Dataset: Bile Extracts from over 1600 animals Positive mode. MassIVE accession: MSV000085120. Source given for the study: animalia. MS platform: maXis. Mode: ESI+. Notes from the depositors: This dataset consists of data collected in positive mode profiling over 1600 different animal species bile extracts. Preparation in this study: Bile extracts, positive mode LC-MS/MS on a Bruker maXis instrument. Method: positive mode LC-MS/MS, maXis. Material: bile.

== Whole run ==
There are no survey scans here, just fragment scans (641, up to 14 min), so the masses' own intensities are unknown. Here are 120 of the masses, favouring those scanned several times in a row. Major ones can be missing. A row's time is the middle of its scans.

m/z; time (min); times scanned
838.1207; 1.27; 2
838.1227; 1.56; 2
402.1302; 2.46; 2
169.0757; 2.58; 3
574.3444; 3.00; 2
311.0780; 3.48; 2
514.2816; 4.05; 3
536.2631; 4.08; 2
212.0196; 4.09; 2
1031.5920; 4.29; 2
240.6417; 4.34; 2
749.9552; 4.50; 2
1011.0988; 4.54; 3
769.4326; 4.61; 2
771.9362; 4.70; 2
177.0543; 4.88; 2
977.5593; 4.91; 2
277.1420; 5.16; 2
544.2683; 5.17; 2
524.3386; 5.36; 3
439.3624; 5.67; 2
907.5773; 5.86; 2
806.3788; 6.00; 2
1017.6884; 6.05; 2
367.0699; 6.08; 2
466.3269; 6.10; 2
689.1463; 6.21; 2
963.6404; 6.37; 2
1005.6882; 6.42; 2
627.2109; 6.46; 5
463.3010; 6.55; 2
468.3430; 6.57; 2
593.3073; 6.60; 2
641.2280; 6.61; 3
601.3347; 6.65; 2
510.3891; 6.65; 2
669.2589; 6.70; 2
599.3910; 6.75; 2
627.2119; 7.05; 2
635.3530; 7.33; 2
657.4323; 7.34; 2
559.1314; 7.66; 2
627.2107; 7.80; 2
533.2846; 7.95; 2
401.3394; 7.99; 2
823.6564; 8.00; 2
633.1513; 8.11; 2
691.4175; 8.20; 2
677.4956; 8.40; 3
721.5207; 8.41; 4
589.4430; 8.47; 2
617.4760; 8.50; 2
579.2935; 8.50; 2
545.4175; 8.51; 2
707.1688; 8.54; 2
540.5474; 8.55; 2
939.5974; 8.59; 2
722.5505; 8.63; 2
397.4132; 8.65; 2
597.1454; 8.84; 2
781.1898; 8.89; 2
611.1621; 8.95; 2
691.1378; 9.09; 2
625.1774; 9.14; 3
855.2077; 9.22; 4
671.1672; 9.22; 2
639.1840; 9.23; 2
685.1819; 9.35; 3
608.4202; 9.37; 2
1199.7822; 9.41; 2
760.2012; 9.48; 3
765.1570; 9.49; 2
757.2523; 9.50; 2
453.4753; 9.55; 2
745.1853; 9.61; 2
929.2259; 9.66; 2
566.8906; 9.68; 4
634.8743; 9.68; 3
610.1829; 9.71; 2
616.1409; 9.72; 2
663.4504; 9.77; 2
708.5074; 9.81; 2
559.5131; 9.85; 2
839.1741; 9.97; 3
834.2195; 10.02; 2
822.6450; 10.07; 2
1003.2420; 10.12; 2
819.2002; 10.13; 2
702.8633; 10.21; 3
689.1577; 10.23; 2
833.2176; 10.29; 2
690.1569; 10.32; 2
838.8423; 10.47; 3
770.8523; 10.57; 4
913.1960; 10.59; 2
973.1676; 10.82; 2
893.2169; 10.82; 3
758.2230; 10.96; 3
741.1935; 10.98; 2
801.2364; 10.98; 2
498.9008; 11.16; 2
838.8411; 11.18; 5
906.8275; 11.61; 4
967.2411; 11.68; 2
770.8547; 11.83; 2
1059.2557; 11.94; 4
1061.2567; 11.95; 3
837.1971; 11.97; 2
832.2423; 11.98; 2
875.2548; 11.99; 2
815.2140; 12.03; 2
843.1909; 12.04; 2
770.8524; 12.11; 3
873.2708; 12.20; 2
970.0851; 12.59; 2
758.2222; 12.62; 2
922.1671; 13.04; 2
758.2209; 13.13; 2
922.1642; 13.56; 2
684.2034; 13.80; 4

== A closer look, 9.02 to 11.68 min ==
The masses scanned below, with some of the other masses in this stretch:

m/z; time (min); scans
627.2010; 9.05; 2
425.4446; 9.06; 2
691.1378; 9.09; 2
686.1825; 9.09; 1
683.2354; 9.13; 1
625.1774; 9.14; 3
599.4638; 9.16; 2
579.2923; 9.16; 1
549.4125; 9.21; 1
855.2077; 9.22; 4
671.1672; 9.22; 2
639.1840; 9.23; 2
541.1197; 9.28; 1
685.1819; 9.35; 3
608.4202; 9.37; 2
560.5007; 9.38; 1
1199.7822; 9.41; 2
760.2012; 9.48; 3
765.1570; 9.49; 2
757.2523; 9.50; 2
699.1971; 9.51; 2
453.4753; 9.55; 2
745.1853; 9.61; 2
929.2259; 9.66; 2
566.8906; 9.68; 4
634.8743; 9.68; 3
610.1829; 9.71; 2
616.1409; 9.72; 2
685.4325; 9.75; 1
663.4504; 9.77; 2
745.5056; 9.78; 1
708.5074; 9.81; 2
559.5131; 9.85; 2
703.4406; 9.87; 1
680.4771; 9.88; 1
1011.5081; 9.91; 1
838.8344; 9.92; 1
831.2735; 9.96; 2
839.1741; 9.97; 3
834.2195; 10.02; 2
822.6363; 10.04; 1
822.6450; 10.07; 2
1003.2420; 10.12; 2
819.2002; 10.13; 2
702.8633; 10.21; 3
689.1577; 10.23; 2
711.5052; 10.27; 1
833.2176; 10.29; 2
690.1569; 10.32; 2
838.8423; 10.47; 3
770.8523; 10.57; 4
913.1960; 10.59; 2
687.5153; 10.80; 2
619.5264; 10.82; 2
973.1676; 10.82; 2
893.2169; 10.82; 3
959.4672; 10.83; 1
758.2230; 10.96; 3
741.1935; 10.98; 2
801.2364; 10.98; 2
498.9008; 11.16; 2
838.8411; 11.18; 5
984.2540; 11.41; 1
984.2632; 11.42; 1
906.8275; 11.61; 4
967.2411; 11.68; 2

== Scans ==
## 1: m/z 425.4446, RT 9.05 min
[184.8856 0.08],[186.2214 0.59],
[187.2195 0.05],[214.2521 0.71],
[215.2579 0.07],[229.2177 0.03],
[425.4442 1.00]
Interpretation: Tentatively 1-dodecyl-3-tetradecylurea, CCCCCCCCCCCCCCNC(=O)NCCCCCCCCCCCC or a related isomer (C27H56N2O, [M+H]+). Confidence 0.68. Likely class: Organic carbonic acids and derivatives. A better scan would help confirm this.
Fragment ions:
  m/z 186.2214 C12H28N+
  m/z 214.2521 C14H32N+
  m/z 425.4442 precursor

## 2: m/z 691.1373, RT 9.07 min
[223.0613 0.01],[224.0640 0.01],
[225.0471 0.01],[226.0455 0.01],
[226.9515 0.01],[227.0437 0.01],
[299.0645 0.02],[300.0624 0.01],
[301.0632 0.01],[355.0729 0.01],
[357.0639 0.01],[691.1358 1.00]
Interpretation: Likely inorganic or metal-containing ion. A better scan would help confirm this. Confidence 0.75.

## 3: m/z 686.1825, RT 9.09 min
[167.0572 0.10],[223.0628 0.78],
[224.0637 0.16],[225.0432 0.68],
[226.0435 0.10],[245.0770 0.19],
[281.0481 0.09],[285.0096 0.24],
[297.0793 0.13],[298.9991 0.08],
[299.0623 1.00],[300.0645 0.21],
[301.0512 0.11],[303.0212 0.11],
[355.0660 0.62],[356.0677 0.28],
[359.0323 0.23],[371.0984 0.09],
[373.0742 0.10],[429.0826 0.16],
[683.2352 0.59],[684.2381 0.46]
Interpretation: Likely siloxane background ion. Confidence 0.95.

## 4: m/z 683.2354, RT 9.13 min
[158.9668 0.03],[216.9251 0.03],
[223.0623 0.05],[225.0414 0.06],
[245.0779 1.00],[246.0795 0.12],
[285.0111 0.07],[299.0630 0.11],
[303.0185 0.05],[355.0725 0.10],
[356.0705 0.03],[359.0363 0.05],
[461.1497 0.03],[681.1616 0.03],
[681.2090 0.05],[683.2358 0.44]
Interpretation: Likely siloxane background ion. A better scan would help confirm this. Confidence 0.93.

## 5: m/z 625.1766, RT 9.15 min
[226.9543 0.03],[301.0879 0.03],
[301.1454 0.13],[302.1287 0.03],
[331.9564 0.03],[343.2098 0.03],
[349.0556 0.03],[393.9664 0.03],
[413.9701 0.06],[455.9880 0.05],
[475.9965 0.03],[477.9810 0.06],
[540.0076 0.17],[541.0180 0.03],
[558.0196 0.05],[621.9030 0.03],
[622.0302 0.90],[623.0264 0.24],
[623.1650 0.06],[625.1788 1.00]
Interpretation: The ion is C28H33O16+. Much of the strong signal is not assigned to this ion.

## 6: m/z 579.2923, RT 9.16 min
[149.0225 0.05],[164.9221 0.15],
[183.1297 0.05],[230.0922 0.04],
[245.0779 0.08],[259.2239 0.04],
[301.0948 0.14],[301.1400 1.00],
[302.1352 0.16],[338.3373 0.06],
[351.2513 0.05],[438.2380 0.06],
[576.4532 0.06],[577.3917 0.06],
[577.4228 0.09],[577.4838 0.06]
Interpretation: Best ion formula, uncertain: C32H44NaO8+. A better scan would help confirm this. Confidence 0.83.
Fragment ions:
  m/z 149.0225 C8H5O3+
  m/z 245.0779 C12H14NaO4+
  m/z 301.1400 C16H22NaO4+
  m/z 302.1352 C14H22O7+•

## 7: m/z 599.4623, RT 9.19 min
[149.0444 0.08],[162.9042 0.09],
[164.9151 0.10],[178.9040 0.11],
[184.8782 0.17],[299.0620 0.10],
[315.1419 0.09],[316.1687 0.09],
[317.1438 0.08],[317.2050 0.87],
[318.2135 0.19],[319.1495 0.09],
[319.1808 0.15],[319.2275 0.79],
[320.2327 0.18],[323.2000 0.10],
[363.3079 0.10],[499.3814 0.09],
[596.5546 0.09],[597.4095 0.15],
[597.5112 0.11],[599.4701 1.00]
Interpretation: Best ion formula, uncertain: C38H63O5+. A better scan would help confirm this.

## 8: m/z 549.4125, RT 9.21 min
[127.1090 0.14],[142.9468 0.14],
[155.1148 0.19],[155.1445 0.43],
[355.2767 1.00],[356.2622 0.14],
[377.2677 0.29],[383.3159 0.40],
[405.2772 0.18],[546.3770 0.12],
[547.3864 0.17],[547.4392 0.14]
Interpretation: Best ion formula, uncertain: C31H58NaO6+.

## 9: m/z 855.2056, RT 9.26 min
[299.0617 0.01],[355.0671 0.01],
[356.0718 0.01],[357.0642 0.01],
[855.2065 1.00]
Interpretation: Likely siloxane background ion. Confidence 0.95.

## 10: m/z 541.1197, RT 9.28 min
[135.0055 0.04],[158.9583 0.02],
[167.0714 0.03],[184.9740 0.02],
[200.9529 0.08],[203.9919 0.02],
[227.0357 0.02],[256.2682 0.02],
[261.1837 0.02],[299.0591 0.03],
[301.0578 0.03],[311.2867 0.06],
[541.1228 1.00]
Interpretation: Likely siloxane background ion. A better scan would help confirm this. Confidence 0.93.

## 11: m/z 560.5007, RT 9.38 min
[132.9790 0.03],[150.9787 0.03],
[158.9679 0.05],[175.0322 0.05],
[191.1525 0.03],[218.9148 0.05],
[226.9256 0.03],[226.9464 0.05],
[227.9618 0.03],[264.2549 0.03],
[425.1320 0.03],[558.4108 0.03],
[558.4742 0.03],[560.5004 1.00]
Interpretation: Likely inorganic or metal-containing ion. A better scan would help confirm this. Confidence 0.76.

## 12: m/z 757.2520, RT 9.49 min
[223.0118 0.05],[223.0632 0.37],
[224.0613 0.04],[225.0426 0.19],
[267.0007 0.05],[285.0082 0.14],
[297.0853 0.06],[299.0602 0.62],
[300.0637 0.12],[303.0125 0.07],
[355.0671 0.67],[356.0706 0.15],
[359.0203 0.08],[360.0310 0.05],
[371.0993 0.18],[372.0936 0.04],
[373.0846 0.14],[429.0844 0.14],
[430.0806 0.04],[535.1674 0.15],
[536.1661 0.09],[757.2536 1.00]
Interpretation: Likely siloxane background ion. A better scan would help confirm this. Confidence 0.93.

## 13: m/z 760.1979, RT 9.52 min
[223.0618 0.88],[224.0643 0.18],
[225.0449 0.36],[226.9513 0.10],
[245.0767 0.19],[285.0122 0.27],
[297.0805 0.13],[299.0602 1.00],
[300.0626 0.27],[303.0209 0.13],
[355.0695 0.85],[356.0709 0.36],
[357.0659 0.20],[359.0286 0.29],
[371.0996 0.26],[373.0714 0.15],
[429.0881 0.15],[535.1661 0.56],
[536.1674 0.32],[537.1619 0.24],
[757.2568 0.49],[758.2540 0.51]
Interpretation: Likely siloxane background ion. Confidence 0.95.

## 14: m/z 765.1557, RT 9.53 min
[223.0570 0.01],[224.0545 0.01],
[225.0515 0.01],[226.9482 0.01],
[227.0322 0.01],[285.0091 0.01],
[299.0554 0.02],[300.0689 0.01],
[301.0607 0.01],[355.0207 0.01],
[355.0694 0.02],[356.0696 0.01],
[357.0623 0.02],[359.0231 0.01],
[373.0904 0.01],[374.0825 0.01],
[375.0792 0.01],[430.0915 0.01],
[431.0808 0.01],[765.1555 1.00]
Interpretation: Likely siloxane background ion. A better scan would help confirm this. Confidence 0.93.

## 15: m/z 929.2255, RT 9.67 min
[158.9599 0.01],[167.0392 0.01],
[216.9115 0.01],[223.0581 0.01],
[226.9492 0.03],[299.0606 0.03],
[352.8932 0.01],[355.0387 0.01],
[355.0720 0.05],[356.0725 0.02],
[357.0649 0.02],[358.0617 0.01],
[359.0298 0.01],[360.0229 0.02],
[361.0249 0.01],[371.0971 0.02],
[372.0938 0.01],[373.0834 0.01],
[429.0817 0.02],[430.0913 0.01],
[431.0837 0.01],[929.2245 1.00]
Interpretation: Likely siloxane background ion. A better scan would help confirm this. Confidence 0.93.

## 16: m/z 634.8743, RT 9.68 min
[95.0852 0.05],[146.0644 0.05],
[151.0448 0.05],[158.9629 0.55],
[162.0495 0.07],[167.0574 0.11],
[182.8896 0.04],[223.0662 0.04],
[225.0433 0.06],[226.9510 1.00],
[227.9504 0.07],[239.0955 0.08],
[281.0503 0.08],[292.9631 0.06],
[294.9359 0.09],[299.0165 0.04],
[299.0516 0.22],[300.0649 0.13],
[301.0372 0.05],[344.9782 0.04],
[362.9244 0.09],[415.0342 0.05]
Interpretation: Likely salt cluster ion. A better scan would help confirm this. Confidence 0.78.

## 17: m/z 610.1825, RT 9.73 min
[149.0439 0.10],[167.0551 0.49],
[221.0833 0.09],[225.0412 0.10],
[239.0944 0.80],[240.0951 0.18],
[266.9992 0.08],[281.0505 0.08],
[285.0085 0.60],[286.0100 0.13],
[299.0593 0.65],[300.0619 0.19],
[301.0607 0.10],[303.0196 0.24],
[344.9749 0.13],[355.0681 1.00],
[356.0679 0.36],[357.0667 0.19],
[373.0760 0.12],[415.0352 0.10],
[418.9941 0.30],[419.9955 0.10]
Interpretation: Likely siloxane background ion. Confidence 0.95.

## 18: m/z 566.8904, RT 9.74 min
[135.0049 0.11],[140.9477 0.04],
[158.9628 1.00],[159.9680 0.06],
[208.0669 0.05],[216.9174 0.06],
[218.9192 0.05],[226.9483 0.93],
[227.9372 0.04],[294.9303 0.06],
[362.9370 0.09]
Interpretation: Likely salt cluster ion. Confidence 0.80.

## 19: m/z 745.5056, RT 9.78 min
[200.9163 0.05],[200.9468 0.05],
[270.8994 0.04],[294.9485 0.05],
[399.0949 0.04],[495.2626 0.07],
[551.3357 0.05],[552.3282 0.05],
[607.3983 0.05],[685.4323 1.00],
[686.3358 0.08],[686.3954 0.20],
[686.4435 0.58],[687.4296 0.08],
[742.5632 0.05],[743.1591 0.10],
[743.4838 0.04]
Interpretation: Best ion formula, uncertain: C39H74N2O9P+. A better scan would help confirm this. Confidence 0.50.
Fragment ions:
  m/z 551.3357 C27H52O9P+
  m/z 552.3282 C26H51NO9P+
  m/z 607.3983 C31H60O9P+
  m/z 685.4323 C36H64NO9P+•
  m/z 687.4296 C35H64N2O9P+

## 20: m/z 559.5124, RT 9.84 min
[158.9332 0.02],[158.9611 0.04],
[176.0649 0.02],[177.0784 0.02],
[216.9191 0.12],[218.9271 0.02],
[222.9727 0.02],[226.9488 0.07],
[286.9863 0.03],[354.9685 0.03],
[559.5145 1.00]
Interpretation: Likely inorganic or metal-containing ion. Confidence 0.80.

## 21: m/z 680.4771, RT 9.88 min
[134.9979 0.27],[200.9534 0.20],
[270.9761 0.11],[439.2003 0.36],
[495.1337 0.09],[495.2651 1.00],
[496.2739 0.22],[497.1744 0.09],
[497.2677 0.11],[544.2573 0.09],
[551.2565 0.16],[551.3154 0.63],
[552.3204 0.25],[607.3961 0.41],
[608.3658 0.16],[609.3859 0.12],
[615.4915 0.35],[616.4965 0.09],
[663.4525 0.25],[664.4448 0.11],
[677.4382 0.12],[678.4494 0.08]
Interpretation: Best ion formula, uncertain: C42H67NO4P+.

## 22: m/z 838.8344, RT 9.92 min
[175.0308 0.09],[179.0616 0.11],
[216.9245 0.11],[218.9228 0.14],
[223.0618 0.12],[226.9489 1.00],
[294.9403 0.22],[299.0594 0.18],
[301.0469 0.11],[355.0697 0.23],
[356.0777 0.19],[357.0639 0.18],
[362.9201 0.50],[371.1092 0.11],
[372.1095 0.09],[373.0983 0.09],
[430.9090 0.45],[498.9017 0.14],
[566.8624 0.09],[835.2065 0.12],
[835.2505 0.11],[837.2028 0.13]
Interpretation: Likely salt cluster ion. A better scan would help confirm this. Confidence 0.69.

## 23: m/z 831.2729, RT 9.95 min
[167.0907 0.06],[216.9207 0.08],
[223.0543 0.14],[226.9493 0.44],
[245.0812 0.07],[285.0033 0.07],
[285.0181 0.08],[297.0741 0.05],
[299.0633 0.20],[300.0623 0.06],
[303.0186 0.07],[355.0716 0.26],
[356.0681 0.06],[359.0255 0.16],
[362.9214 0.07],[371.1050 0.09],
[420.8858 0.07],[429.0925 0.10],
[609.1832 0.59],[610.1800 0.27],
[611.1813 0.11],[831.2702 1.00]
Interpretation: Likely siloxane background ion. A better scan would help confirm this. Confidence 0.93.

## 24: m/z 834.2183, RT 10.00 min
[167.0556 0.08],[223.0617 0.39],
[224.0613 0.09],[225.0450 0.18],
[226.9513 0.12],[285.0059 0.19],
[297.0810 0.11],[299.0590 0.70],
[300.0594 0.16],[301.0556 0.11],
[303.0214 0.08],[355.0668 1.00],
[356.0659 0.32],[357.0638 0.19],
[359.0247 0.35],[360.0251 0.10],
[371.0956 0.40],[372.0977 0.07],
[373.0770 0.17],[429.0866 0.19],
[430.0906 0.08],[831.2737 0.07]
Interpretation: Likely siloxane background ion. Confidence 0.95.

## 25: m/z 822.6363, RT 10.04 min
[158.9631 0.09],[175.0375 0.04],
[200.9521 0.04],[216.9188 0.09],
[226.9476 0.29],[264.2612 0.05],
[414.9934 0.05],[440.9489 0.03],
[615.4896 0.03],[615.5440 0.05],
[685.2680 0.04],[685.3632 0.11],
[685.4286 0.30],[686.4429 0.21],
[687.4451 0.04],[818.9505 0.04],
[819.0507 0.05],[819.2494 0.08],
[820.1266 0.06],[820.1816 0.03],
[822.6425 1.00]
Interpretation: Best ion formula, uncertain: C46H89NNaO9+. A better scan would help confirm this.

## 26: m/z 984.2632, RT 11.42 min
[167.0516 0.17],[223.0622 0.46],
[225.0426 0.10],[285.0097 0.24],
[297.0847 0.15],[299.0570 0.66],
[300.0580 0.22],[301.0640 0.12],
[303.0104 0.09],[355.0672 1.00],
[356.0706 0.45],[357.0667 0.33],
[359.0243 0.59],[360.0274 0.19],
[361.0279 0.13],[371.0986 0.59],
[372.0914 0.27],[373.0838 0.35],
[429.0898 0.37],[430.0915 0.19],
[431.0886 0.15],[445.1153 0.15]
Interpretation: Likely siloxane background ion. A better scan would help confirm this. Confidence 0.93.

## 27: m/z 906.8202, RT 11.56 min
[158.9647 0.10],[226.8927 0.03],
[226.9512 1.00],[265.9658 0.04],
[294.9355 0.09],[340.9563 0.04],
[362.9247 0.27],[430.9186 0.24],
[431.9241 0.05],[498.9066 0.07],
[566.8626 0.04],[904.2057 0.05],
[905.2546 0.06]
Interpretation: Likely salt cluster ion. Confidence 0.90.

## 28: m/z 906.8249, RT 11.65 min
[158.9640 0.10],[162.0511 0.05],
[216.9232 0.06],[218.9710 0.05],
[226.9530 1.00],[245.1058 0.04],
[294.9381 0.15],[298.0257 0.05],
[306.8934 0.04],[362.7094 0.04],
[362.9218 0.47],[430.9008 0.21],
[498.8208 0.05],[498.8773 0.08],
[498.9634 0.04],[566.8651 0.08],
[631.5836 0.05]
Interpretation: Likely salt cluster ion. A better scan would help confirm this. Confidence 0.88.

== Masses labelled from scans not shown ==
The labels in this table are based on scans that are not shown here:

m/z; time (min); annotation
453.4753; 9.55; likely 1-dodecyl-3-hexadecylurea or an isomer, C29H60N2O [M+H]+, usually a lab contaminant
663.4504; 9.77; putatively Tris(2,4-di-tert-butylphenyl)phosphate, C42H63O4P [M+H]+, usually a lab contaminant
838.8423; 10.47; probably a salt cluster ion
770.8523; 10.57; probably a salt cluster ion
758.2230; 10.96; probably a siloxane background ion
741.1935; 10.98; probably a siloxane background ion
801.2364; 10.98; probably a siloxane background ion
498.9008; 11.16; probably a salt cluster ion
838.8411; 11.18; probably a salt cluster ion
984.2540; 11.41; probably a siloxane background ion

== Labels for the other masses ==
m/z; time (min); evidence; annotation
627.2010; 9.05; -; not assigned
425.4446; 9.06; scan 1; tentatively 1-dodecyl-3-tetradecylurea or an isomer, C27H56N2O [M+H]+, usually a lab contaminant
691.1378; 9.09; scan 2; probably an inorganic or metal-containing ion
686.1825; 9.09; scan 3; probably a siloxane background ion
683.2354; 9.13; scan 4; probably a siloxane background ion
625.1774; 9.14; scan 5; probably C28H33O16+ (the spectrum may be mixed)
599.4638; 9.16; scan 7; tentatively C38H63O5+
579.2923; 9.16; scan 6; tentatively C32H44NaO8+
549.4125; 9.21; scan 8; tentatively C31H58NaO6+
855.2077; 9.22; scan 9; probably a siloxane background ion
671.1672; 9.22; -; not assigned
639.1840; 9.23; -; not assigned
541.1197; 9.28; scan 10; probably a siloxane background ion
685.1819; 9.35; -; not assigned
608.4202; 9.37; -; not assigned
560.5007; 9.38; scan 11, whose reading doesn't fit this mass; not assigned
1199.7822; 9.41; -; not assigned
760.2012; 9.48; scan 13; probably a siloxane background ion
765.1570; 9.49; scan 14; probably a siloxane background ion
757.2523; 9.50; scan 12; probably a siloxane background ion
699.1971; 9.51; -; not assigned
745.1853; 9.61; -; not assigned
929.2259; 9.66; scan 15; probably a siloxane background ion
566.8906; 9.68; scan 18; probably a salt cluster ion
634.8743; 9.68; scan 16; probably a salt cluster ion
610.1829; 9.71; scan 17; probably a siloxane background ion
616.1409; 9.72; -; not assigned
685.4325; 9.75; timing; probably [M+Na]+ of the molecule that gives 663.4504 (putatively Tris(2,4-di-tert-butylphenyl)phosphate), usually a lab contaminant
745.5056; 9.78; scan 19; tentatively C39H74N2O9P+
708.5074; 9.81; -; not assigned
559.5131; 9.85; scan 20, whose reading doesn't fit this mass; not assigned
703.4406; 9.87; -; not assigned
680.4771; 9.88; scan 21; tentatively C42H67NO4P+
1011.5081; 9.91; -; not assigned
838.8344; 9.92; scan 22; probably a salt cluster ion
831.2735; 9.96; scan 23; probably a siloxane background ion
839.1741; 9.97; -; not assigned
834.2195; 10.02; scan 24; probably a siloxane background ion
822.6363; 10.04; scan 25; tentatively C46H89NNaO9+
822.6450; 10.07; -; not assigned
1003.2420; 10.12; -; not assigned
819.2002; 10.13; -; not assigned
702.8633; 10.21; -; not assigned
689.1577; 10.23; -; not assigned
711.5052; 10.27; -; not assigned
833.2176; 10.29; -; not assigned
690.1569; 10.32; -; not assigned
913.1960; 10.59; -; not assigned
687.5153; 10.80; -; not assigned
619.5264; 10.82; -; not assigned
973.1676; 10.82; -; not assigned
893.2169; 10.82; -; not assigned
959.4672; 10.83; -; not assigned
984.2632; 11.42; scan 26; probably a siloxane background ion
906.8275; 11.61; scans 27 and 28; probably a salt cluster ion
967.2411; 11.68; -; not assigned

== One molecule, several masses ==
- At 9.77 min, 2 masses probably come from one molecule, putatively Tris(2,4-di-tert-butylphenyl)phosphate (C42H63O4P), usually a lab contaminant: 663.4504 [M+H]+ and 685.4325 [M+Na]+.